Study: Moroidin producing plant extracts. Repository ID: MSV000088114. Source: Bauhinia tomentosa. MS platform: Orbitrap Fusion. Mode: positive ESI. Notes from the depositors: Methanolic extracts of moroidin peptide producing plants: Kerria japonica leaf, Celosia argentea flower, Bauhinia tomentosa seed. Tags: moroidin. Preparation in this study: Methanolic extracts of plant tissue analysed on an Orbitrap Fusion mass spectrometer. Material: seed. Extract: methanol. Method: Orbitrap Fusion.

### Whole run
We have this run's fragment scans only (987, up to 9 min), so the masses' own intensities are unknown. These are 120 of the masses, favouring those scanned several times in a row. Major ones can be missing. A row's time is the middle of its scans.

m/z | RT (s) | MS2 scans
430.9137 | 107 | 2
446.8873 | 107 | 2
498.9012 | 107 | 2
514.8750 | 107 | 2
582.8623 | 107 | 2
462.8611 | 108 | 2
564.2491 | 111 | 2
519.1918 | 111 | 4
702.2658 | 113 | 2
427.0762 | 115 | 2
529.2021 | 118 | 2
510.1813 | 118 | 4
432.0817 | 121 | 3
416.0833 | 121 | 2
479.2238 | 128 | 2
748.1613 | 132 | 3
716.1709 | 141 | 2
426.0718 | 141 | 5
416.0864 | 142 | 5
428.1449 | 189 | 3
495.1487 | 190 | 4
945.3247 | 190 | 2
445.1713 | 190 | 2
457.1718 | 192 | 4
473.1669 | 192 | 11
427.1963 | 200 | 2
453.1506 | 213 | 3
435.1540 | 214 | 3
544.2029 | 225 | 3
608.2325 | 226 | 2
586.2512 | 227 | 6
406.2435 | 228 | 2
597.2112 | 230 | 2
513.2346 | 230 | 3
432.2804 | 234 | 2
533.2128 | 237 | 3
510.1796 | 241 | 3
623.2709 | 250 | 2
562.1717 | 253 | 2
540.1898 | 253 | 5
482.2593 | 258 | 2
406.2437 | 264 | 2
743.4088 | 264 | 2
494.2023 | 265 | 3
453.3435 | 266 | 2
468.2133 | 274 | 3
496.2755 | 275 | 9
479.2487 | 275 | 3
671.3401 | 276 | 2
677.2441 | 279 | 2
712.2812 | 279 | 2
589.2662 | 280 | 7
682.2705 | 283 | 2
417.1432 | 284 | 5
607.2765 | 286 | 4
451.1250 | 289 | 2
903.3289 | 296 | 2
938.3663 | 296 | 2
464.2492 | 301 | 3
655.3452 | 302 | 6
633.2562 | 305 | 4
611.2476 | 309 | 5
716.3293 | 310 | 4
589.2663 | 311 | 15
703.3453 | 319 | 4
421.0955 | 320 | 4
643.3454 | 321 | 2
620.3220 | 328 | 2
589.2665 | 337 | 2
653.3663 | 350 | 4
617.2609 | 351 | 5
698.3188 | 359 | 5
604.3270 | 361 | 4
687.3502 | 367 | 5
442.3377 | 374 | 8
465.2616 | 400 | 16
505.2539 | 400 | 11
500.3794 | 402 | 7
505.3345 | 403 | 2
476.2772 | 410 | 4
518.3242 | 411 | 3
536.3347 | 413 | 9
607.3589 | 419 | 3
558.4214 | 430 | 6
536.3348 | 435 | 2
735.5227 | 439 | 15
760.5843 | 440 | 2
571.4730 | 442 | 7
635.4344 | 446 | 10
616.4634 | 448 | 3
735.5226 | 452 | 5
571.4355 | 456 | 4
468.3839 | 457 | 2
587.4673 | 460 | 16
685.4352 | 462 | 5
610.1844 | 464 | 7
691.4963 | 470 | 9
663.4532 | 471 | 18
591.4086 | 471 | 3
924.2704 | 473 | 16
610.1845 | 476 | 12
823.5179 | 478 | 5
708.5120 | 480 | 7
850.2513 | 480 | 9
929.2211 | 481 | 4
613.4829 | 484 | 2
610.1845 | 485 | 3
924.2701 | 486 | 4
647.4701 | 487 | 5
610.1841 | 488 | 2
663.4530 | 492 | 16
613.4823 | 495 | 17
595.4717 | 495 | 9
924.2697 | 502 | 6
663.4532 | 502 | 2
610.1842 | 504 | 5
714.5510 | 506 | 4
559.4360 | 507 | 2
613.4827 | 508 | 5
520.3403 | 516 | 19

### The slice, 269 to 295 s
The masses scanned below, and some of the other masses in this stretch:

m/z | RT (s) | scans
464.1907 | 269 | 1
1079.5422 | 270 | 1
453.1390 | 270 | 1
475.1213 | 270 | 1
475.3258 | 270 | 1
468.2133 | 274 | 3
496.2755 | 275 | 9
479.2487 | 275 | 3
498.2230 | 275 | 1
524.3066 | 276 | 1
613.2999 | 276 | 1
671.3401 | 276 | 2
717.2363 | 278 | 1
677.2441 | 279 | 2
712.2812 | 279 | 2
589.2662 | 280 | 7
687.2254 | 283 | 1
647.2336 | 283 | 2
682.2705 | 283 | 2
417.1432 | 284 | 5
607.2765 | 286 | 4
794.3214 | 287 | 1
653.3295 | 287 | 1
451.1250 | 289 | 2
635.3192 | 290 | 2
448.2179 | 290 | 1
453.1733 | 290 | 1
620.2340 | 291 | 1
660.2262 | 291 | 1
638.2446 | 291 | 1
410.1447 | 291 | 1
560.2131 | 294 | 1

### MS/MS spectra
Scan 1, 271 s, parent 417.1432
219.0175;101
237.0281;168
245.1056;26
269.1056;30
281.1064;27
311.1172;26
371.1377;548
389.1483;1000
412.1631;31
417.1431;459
Precursor loses CO to 389.1483, CH2O2 to 371.1377. No confident formula. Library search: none.

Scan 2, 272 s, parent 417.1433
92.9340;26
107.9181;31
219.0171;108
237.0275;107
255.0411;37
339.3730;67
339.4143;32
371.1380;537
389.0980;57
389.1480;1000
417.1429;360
Precursor loses CO to 389.1480, CH2O2 to 371.1380. Tentative formulas, best first: C17H26N2O8P+, score 0.10. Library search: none.

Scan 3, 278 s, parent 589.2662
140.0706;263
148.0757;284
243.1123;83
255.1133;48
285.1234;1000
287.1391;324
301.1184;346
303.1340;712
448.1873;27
Ion formula C32H37N4O7+; adduct and structure open.
Peak assignments: 140.0706 C7H10NO2+; 148.0757 C9H10NO+; 243.1123 C14H15N2O2+; 255.1133 C15H15N2O2+; 285.1234 C16H17N2O3+; 287.1391 C16H19N2O3+; 301.1184 C16H17N2O4+; 303.1340 C16H19N2O4+

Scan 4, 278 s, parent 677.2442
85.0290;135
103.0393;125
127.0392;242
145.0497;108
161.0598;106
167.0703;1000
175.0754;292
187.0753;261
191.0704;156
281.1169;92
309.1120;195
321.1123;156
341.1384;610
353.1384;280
Ion formula C33H41O15+; adduct and structure open.
Peak assignments: 85.0290 C4H5O2+; 103.0393 C4H7O3+; 127.0392 C6H7O3+; 145.0497 C6H9O4+; 161.0598 C10H9O2+; 167.0703 C9H11O3+; 175.0754 C11H11O2+; 187.0753 C12H11O2+; 191.0704 C11H11O3+; 281.1169 C18H17O3+; 309.1120 C19H17O4+; 321.1123 C20H17O4+; 341.1384 C20H21O5+; 353.1384 C21H21O5+

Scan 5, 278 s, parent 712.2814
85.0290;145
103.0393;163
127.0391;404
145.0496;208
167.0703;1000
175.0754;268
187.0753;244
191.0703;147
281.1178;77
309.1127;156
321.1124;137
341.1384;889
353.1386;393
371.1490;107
C33H46NO16+; most likely C33H42O16 as [M+NH4]+. No structure assigned.
Peak assignments: 85.0290 C4H5O2+; 103.0393 C4H7O3+; 127.0391 C6H7O3+; 145.0496 C6H9O4+; 167.0703 C9H11O3+; 175.0754 C11H11O2+; 187.0753 C12H11O2+; 191.0703 C11H11O3+; 281.1178 C18H17O3+; 309.1127 C19H17O4+; 321.1124 C20H17O4+; 341.1384 C20H21O5+; 353.1386 C21H21O5+; 371.1490 C21H23O6+

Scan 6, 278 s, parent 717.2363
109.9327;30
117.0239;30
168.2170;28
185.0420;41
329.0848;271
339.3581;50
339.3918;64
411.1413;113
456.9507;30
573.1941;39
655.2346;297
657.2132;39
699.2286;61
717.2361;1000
Comes out with scan 5, and the two masses fit one molecule, C33H42O16, as [M+NH4]+ there and [M+Na]+ here. So this ion is probably C33H42NaO16+.
Peak assignments: 185.0420 C6H10NaO5+; 329.0848 C12H18NaO9+; 411.1413 C21H24NaO7+; 573.1941 C27H34NaO12+; 655.2346 C32H40NaO13+ loss of CH2O3; 699.2286 C33H40NaO15+ loss of H2O; 717.2361 C33H42NaO16+ (precursor)

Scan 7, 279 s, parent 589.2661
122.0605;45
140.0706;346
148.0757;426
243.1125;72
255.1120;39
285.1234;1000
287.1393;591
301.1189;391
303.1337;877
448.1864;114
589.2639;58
C32H37N4O7+; most likely C32H36N4O7 as [M+H]+. No structure assigned.
Peak assignments: 122.0605 C7H8NO+; 140.0706 C7H10NO2+; 148.0757 C9H10NO+; 243.1125 C14H15N2O2+; 285.1234 C16H17N2O3+; 287.1393 C16H19N2O3+; 301.1189 C16H17N2O4+; 303.1337 C16H19N2O4+; 448.1864 C25H26N3O5+; 589.2639 C32H37N4O7+ (precursor)

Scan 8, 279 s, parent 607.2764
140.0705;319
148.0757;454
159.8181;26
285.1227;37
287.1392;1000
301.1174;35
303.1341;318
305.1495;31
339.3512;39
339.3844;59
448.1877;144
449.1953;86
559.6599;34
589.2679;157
C32H39N4O8+; most likely C32H38N4O8 as [M+H]+. No structure assigned.
Peak assignments: 140.0705 C7H10NO2+; 148.0757 C9H10NO+; 287.1392 C16H19N2O3+; 303.1341 C16H19N2O4+; 448.1877 C25H26N3O5+; 449.1953 C27H29O6+; 589.2679 C32H37N4O7+ loss of H2O

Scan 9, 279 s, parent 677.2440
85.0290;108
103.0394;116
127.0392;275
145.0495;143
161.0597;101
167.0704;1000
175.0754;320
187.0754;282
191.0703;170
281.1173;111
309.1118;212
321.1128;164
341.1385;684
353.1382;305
Appears at about the same time as scan 5, and the two masses fit one molecule, C33H42O16, as [M+NH4]+ there and [M+H-H2O]+ here. The ion is then C33H41O15+.
Peak assignments: 85.0290 C4H5O2+; 103.0394 C4H7O3+; 127.0392 C6H7O3+; 145.0495 C6H9O4+; 161.0597 C10H9O2+; 167.0704 C9H11O3+; 175.0754 C11H11O2+; 187.0754 C12H11O2+; 191.0703 C11H11O3+; 281.1173 C18H17O3+; 309.1118 C19H17O4+; 321.1128 C20H17O4+; 341.1385 C20H21O5+; 353.1382 C21H21O5+

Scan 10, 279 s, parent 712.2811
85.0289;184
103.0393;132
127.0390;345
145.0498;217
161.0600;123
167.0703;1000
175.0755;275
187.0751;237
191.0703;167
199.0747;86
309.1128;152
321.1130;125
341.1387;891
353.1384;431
C33H46NO16+; most likely C33H42O16 as [M+NH4]+. No structure assigned.
Peak assignments: 85.0289 C4H5O2+; 103.0393 C4H7O3+; 127.0390 C6H7O3+; 145.0498 C6H9O4+; 161.0600 C10H9O2+; 167.0703 C9H11O3+; 175.0755 C11H11O2+; 187.0751 C12H11O2+; 191.0703 C11H11O3+; 199.0747 C13H11O2+; 309.1128 C19H17O4+; 321.1130 C20H17O4+; 341.1387 C20H21O5+; 353.1384 C21H21O5+

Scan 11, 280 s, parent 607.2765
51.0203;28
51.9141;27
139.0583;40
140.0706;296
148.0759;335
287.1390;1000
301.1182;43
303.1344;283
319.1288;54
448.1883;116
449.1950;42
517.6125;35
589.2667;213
C32H39N4O8+; most likely C32H38N4O8 as [M+H]+. No structure assigned.
Peak assignments: 140.0706 C7H10NO2+; 148.0759 C9H10NO+; 287.1390 C16H19N2O3+; 301.1182 C16H17N2O4+; 303.1344 C16H19N2O4+; 319.1288 C16H19N2O5+; 589.2667 C32H37N4O7+ loss of H2O

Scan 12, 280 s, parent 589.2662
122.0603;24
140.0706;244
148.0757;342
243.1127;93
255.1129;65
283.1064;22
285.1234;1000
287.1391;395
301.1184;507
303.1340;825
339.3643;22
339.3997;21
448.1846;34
C32H37N4O7+; most likely C32H36N4O7 as [M+H]+. No structure assigned.
Peak assignments: 140.0706 C7H10NO2+; 148.0757 C9H10NO+; 243.1127 C14H15N2O2+; 255.1129 C15H15N2O2+; 285.1234 C16H17N2O3+; 287.1391 C16H19N2O3+; 301.1184 C16H17N2O4+; 303.1340 C16H19N2O4+

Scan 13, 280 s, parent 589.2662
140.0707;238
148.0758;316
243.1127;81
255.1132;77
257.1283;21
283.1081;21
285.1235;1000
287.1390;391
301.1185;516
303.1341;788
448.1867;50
C32H37N4O7+; most likely C32H36N4O7 as [M+H]+. No structure assigned.
Peak assignments: 140.0707 C7H10NO2+; 148.0758 C9H10NO+; 243.1127 C14H15N2O2+; 255.1132 C15H15N2O2+; 285.1235 C16H17N2O3+; 287.1390 C16H19N2O3+; 301.1185 C16H17N2O4+; 303.1341 C16H19N2O4+; 448.1867 C25H26N3O5+

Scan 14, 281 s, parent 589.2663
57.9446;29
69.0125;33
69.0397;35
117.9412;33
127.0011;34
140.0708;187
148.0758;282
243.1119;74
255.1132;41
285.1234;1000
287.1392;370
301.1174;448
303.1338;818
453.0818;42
C32H37N4O7+; most likely C32H36N4O7 as [M+H]+. No structure assigned. Likely class: Tetrapyrroles and derivatives.
Peak assignments: 140.0708 C7H10NO2+; 148.0758 C9H10NO+; 255.1132 C15H15N2O2+; 285.1234 C16H17N2O3+; 287.1392 C16H19N2O3+; 303.1338 C16H19N2O4+

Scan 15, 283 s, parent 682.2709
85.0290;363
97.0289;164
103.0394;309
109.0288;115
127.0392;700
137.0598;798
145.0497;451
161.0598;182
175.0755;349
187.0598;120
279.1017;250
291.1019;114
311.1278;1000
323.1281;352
C32H44NO15+; most likely C32H40O15 as [M+NH4]+. No structure assigned.
Peak assignments: 85.0290 C4H5O2+; 97.0289 C5H5O2+; 103.0394 C4H7O3+; 109.0288 C6H5O2+; 127.0392 C6H7O3+; 137.0598 C8H9O2+; 145.0497 C6H9O4+; 161.0598 C10H9O2+; 175.0755 C11H11O2+; 187.0598 C8H11O5+; 279.1017 C18H15O3+; 291.1019 C19H15O3+; 311.1278 C19H19O4+; 323.1281 C20H19O4+
Ranked candidates for C32H40O15 [M+NH4]+: COc1cc(C2Oc3c(OC)cc(C=CCOC4OC(COC(=O)CC(C)(O)CC(=O)O)C(O)C(O)C4O)cc3C2CO)ccc1O (in silico), p=11%; COc1cc(C2Oc3c(OC)cc(C=CCO)cc3C2CO)ccc1OC1OC(COC(=O)CC(C)(O)CC(=O)O)C(O)C(O)C1O (in silico), p=5%; something else, p=84%

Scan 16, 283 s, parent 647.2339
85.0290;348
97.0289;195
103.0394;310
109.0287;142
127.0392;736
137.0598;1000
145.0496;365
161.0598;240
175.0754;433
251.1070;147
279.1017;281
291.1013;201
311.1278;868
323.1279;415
Comes out with scan 15, and together they fit one molecule, C32H40O15, as [M+NH4]+ there and [M+H-H2O]+ here. The ion is then C32H39O14+.
Peak assignments: 85.0290 C4H5O2+; 97.0289 C5H5O2+; 103.0394 C4H7O3+; 109.0287 C6H5O2+; 127.0392 C6H7O3+; 137.0598 C8H9O2+; 145.0496 C6H9O4+; 161.0598 C10H9O2+; 175.0754 C11H11O2+; 251.1070 C17H15O2+; 279.1017 C18H15O3+; 291.1013 C19H15O3+; 311.1278 C19H19O4+; 323.1279 C20H19O4+

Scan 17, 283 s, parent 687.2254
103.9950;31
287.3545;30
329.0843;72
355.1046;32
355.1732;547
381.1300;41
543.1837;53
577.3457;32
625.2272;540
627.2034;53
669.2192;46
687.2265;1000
Comes out with scan 15, and the two masses fit one molecule, C32H40O15, as [M+NH4]+ there and [M+Na]+ here. That would make the ion C32H40NaO15+.
Peak assignments: 329.0843 C12H18NaO9+; 355.1732 C16H28NaO7+; 381.1300 C20H22NaO6+; 543.1837 C26H32NaO11+; 625.2272 C31H38NaO12+ loss of CH2O3; 627.2034 C30H36NaO13+ loss of C2H4O2; 687.2265 C32H40NaO15+ (precursor)

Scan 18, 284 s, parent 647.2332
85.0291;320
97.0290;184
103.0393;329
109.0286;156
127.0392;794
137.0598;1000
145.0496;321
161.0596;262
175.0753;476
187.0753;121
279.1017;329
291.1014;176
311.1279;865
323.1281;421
Appears at about the same time as scan 15, and the two masses fit one molecule, C32H40O15, as [M+NH4]+ there and [M+H-H2O]+ here. That would make the ion C32H39O14+.
Peak assignments: 85.0291 C4H5O2+; 97.0290 C5H5O2+; 103.0393 C4H7O3+; 109.0286 C6H5O2+; 127.0392 C6H7O3+; 137.0598 C8H9O2+; 145.0496 C6H9O4+; 161.0596 C10H9O2+; 175.0753 C11H11O2+; 187.0753 C12H11O2+; 279.1017 C18H15O3+; 291.1014 C19H15O3+; 311.1279 C19H19O4+; 323.1281 C20H19O4+

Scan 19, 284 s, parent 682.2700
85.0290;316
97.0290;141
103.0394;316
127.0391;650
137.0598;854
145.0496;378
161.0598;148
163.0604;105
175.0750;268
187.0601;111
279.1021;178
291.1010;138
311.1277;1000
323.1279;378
C32H44NO15+; most likely C32H40O15 as [M+NH4]+. No structure assigned.
Peak assignments: 85.0290 C4H5O2+; 97.0290 C5H5O2+; 103.0394 C4H7O3+; 127.0391 C6H7O3+; 137.0598 C8H9O2+; 145.0496 C6H9O4+; 161.0598 C10H9O2+; 163.0604 C6H11O5+; 175.0750 C11H11O2+; 187.0601 C8H11O5+; 279.1021 C18H15O3+; 291.1010 C19H15O3+; 311.1277 C19H19O4+; 323.1279 C20H19O4+
Ranked candidates for C32H40O15 [M+NH4]+: COc1cc(C2Oc3c(OC)cc(C=CCOC4OC(COC(=O)CC(C)(O)CC(=O)O)C(O)C(O)C4O)cc3C2CO)ccc1O (in silico), p=11%; COc1cc(C2Oc3c(OC)cc(C=CCO)cc3C2CO)ccc1OC1OC(COC(=O)CC(C)(O)CC(=O)O)C(O)C(O)C1O (in silico), p=5%; something else, p=84%

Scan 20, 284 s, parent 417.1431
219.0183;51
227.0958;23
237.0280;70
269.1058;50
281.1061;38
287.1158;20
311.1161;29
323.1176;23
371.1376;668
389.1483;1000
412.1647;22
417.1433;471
Precursor loses CO to 389.1483, CH2O2 to 371.1376. No confident formula. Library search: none.

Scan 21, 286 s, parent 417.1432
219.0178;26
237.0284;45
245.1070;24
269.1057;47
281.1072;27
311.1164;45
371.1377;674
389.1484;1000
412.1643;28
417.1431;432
Precursor loses CO to 389.1484, CH2O2 to 371.1377. Tentative formulas, best first: C16H25N4O7S+, score 0.12. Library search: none.

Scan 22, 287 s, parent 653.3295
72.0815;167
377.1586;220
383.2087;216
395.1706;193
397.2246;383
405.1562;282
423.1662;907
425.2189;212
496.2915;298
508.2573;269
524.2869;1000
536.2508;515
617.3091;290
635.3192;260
Ion formula probably C33H45N6O8+.
Peak assignments: 72.0815 C4H10N+; 377.1586 C18H23N3O6+•; 383.2087 C21H27N4O3+; 397.2246 C22H29N4O3+; 405.1562 C22H21N4O4+; 423.1662 C22H23N4O5+; 425.2189 C23H29N4O4+; 524.2869 C28H38N5O5+; 536.2508 C28H34N5O6+; 617.3091 C33H41N6O6+ loss of 2 H2O; 635.3192 C33H43N6O7+ loss of H2O

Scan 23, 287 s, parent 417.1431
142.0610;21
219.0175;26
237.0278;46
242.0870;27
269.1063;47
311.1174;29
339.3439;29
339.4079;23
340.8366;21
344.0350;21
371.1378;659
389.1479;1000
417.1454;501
Precursor loses CO to 389.1479, CH2O2 to 371.1378. No confident formula. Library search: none.

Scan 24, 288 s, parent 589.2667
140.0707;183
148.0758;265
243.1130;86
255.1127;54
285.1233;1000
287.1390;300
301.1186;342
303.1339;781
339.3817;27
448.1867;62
C32H37N4O7+; most likely C32H36N4O7 as [M+H]+. No structure assigned.
Peak assignments: 140.0707 C7H10NO2+; 148.0758 C9H10NO+; 243.1130 C14H15N2O2+; 255.1127 C15H15N2O2+; 285.1233 C16H17N2O3+; 287.1390 C16H19N2O3+; 301.1186 C16H17N2O4+; 303.1339 C16H19N2O4+; 448.1867 C25H26N3O5+

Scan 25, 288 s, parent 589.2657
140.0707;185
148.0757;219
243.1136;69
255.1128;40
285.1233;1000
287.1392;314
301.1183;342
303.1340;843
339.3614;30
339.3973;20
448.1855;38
C32H37N4O7+; most likely C32H36N4O7 as [M+H]+. No structure assigned.
Peak assignments: 140.0707 C7H10NO2+; 148.0757 C9H10NO+; 243.1136 C14H15N2O2+; 285.1233 C16H17N2O3+; 287.1392 C16H19N2O3+; 301.1183 C16H17N2O4+; 303.1340 C16H19N2O4+

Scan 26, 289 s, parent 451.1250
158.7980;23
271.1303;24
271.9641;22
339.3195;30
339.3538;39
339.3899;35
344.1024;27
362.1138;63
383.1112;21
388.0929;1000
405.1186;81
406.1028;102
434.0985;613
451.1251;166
Precursor loses NH3 to 434.0985, CH3NO to 406.1028. Tentative formulas, best first: C22H19N4O7+, score 0.84; C19H25ClN2NaO7+, score 0.10. If right, neutral C22H18N4O7, [M+H]+. If C22H19N4O7+: assigned product ions: 434.0985 C22H16N3O7+, 406.1028 C21H16N3O6+, 405.1186 C21H17N4O5+, 388.0929 C21H14N3O5+, 362.1138 C20H16N3O4+. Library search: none.

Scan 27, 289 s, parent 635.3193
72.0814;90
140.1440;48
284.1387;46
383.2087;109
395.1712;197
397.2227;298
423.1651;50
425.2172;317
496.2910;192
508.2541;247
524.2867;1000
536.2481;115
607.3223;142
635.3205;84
Ion formula probably C33H43N6O7+. This ion alone may not settle the call.
Peak assignments: 72.0814 C4H10N+; 140.1440 C9H18N+; 383.2087 C21H27N4O3+; 395.1712 C21H23N4O4+; 425.2172 C20H31N3O7+•; 496.2910 C27H38N5O4+; 524.2867 C28H38N5O5+; 635.3205 C33H43N6O7+ (precursor)

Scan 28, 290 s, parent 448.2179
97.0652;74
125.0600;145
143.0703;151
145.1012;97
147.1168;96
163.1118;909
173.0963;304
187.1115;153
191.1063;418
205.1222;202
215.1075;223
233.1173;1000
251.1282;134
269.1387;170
C20H34NO10+; most likely C20H30O10 as [M+NH4]+. No structure assigned.
Peak assignments: 97.0652 C6H9O+; 125.0600 C7H9O2+; 143.0703 C7H11O3+; 145.1012 C11H13+; 147.1168 C11H15+; 163.1118 C11H15O+; 173.0963 C12H13O+; 187.1115 C13H15O+; 191.1063 C12H15O2+; 205.1222 C13H17O2+; 215.1075 C14H15O2+; 233.1173 C14H17O3+; 251.1282 C14H19O4+; 269.1387 C14H21O5+
Ranked candidates for C20H30O10 [M+NH4]+: CC(C=CC(=O)O)=CC=CCC(OC1OC(CO)C(O)C(O)C1O)C(C)CC(=O)O, p=41%; something else, p=59%

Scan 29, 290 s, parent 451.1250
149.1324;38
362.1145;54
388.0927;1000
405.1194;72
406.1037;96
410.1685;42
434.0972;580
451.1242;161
Tentative formulas, best first: C19H23ClF3N2O5+, score 0.11. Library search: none.

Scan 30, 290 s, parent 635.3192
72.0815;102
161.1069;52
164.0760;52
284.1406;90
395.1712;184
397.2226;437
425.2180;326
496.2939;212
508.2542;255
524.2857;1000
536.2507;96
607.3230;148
Ion formula probably C33H43N6O7+. This ion alone may not settle the call.
Peak assignments: 72.0815 C4H10N+; 161.1069 C10H13N2+; 395.1712 C21H23N4O4+; 425.2180 C23H29N4O4+; 524.2857 C28H38N5O5+; 536.2507 C28H34N5O6+ loss of C5H9NO; 607.3230 C32H43N6O6+ loss of CO

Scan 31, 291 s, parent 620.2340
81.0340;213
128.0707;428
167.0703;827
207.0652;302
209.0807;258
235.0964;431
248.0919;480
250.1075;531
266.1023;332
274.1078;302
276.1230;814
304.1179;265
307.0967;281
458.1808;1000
Ion formula probably C30H38NO13+.
Peak assignments: 81.0340 C5H5O+; 128.0707 C6H10NO2+; 167.0703 C9H11O3+; 207.0652 C11H11O4+; 209.0807 C11H13O4+; 235.0964 C13H15O4+; 248.0919 C13H14NO4+; 250.1075 C13H16NO4+; 266.1023 C13H16NO5+; 274.1078 C15H16NO4+; 276.1230 C15H18NO4+; 304.1179 C16H18NO5+; 307.0967 C19H15O4+; 458.1808 C24H28NO8+

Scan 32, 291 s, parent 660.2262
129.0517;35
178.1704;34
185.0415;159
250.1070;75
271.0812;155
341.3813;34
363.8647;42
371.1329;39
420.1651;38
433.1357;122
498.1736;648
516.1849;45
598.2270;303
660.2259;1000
Ion formula probably C30H39NNaO14+.
Peak assignments: 129.0517 C4H10NaO3+; 185.0415 C6H10NaO5+; 250.1070 C13H16NO4+; 271.0812 C12H15O7+; 371.1329 C17H23O9+; 420.1651 C21H26NO8+; 433.1357 C18H25O12+; 498.1736 C24H29NNaO9+; 516.1849 C24H31NNaO10+; 598.2270 C29H37NNaO11+ loss of CH2O3; 660.2259 C30H39NNaO14+ (precursor)

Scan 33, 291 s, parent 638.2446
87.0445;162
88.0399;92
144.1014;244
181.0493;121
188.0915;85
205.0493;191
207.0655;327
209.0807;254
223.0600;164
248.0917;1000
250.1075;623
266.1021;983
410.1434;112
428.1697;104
Ion formula probably C30H40NO14+.
Peak assignments: 87.0445 C4H7O2+; 88.0399 C3H6NO2+; 144.1014 C7H14NO2+; 181.0493 C9H9O4+; 188.0915 C8H14NO4+; 205.0493 C11H9O4+; 207.0655 C11H11O4+; 209.0807 C11H13O4+; 223.0600 C11H11O5+; 248.0917 C13H14NO4+; 250.1075 C13H16NO4+; 266.1021 C13H16NO5+; 410.1434 C16H26O12+•; 428.1697 C23H26NO7+

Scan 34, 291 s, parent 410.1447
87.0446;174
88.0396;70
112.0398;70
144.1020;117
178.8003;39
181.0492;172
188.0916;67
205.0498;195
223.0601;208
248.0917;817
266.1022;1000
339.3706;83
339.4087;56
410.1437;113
Ion formula probably C19H24NO9+.
Peak assignments: 87.0446 C4H7O2+; 88.0396 C3H6NO2+; 112.0398 C5H6NO2+; 144.1020 C7H14NO2+; 181.0492 C9H9O4+; 188.0916 C8H14NO4+; 205.0498 C11H9O4+; 223.0601 C11H11O5+; 248.0917 C13H14NO4+; 266.1022 C13H16NO5+; 410.1437 C19H24NO9+ (precursor)

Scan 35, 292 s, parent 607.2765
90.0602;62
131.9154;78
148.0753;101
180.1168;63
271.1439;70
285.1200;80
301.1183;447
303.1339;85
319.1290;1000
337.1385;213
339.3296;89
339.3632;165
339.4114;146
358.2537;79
Ion formula probably C32H39N4O8+.
Peak assignments: 148.0753 C9H10NO+; 271.1439 C16H19N2O2+; 285.1200 C11H17N4O5+; 301.1183 C16H17N2O4+; 303.1339 C16H19N2O4+; 319.1290 C16H19N2O5+; 358.2537 C26H32N+

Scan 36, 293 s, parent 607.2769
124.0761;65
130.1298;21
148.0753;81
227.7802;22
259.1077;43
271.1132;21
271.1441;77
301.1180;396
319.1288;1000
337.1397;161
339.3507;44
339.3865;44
Ion formula probably C32H39N4O8+.
Peak assignments: 124.0761 C7H10NO+; 148.0753 C9H10NO+; 259.1077 C14H15N2O3+; 271.1441 C16H19N2O2+; 301.1180 C16H17N2O4+; 319.1288 C16H19N2O5+; 337.1397 C16H21N2O6+

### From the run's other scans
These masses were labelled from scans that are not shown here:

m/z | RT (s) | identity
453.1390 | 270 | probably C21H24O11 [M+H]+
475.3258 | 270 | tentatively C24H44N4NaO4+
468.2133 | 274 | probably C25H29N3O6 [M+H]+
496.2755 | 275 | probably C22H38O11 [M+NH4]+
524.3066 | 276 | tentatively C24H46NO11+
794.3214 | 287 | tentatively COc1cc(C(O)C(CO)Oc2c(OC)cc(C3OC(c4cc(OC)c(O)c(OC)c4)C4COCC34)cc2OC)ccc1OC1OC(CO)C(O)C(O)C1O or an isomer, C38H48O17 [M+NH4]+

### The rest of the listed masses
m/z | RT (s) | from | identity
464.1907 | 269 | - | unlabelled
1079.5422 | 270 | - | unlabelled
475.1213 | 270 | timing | probably [M+Na]+ of the molecule that gives 453.1390 (C21H24O11)
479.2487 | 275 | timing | probably [M+H]+ of the molecule that gives 496.2755 (C22H38O11)
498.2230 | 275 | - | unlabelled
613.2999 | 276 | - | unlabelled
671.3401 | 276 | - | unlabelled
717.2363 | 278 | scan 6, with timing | probably [M+Na]+ of the molecule that gives 712.2812 (C33H42O16)
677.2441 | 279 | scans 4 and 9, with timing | probably [M+H-H2O]+ of the molecule that gives 712.2812 (C33H42O16)
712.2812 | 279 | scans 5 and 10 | probably C33H42O16 [M+NH4]+
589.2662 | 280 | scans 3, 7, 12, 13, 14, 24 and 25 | probably C32H36N4O7 [M+H]+
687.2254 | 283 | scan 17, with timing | probably [M+Na]+ of the molecule that gives 682.2705 (C32H40O15)
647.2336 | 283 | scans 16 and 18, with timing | probably [M+H-H2O]+ of the molecule that gives 682.2705 (C32H40O15)
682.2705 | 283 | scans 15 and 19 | probably C32H40O15 [M+NH4]+
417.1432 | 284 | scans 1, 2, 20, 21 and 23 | unlabelled
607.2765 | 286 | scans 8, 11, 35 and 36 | probably C32H38N4O8 [M+H]+
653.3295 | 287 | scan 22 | tentatively C33H45N6O8+
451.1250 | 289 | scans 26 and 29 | unlabelled
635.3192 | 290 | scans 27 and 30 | tentatively C33H43N6O7+
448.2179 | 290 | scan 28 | probably C20H30O10 [M+NH4]+
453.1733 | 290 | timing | probably [M+Na]+ of the molecule that gives 448.2179 (C20H30O10)
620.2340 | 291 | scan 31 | tentatively C30H38NO13+
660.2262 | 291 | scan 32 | tentatively C30H39NNaO14+
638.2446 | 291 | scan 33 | tentatively C30H40NO14+
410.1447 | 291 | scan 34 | tentatively C19H24NO9+
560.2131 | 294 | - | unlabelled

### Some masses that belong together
- At 270 s, 2 masses probably come from one molecule, C21H24O11: 453.1390 [M+H]+ and 475.1213 [M+Na]+.
- At 275 s, 2 masses probably come from one molecule, C22H38O11: 496.2755 [M+NH4]+ and 479.2487 [M+H]+.
- At 279 s, 3 masses probably come from one molecule, C33H42O16: 712.2812 [M+NH4]+, 717.2363 [M+Na]+ and 677.2441 [M+H-H2O]+.
- At 283 s, 3 masses probably come from one molecule, C32H40O15: 682.2705 [M+NH4]+, 687.2254 [M+Na]+ and 647.2336 [M+H-H2O]+.
- At 290 s, 2 masses probably come from one molecule, C20H30O10: 448.2179 [M+NH4]+ and 453.1733 [M+Na]+.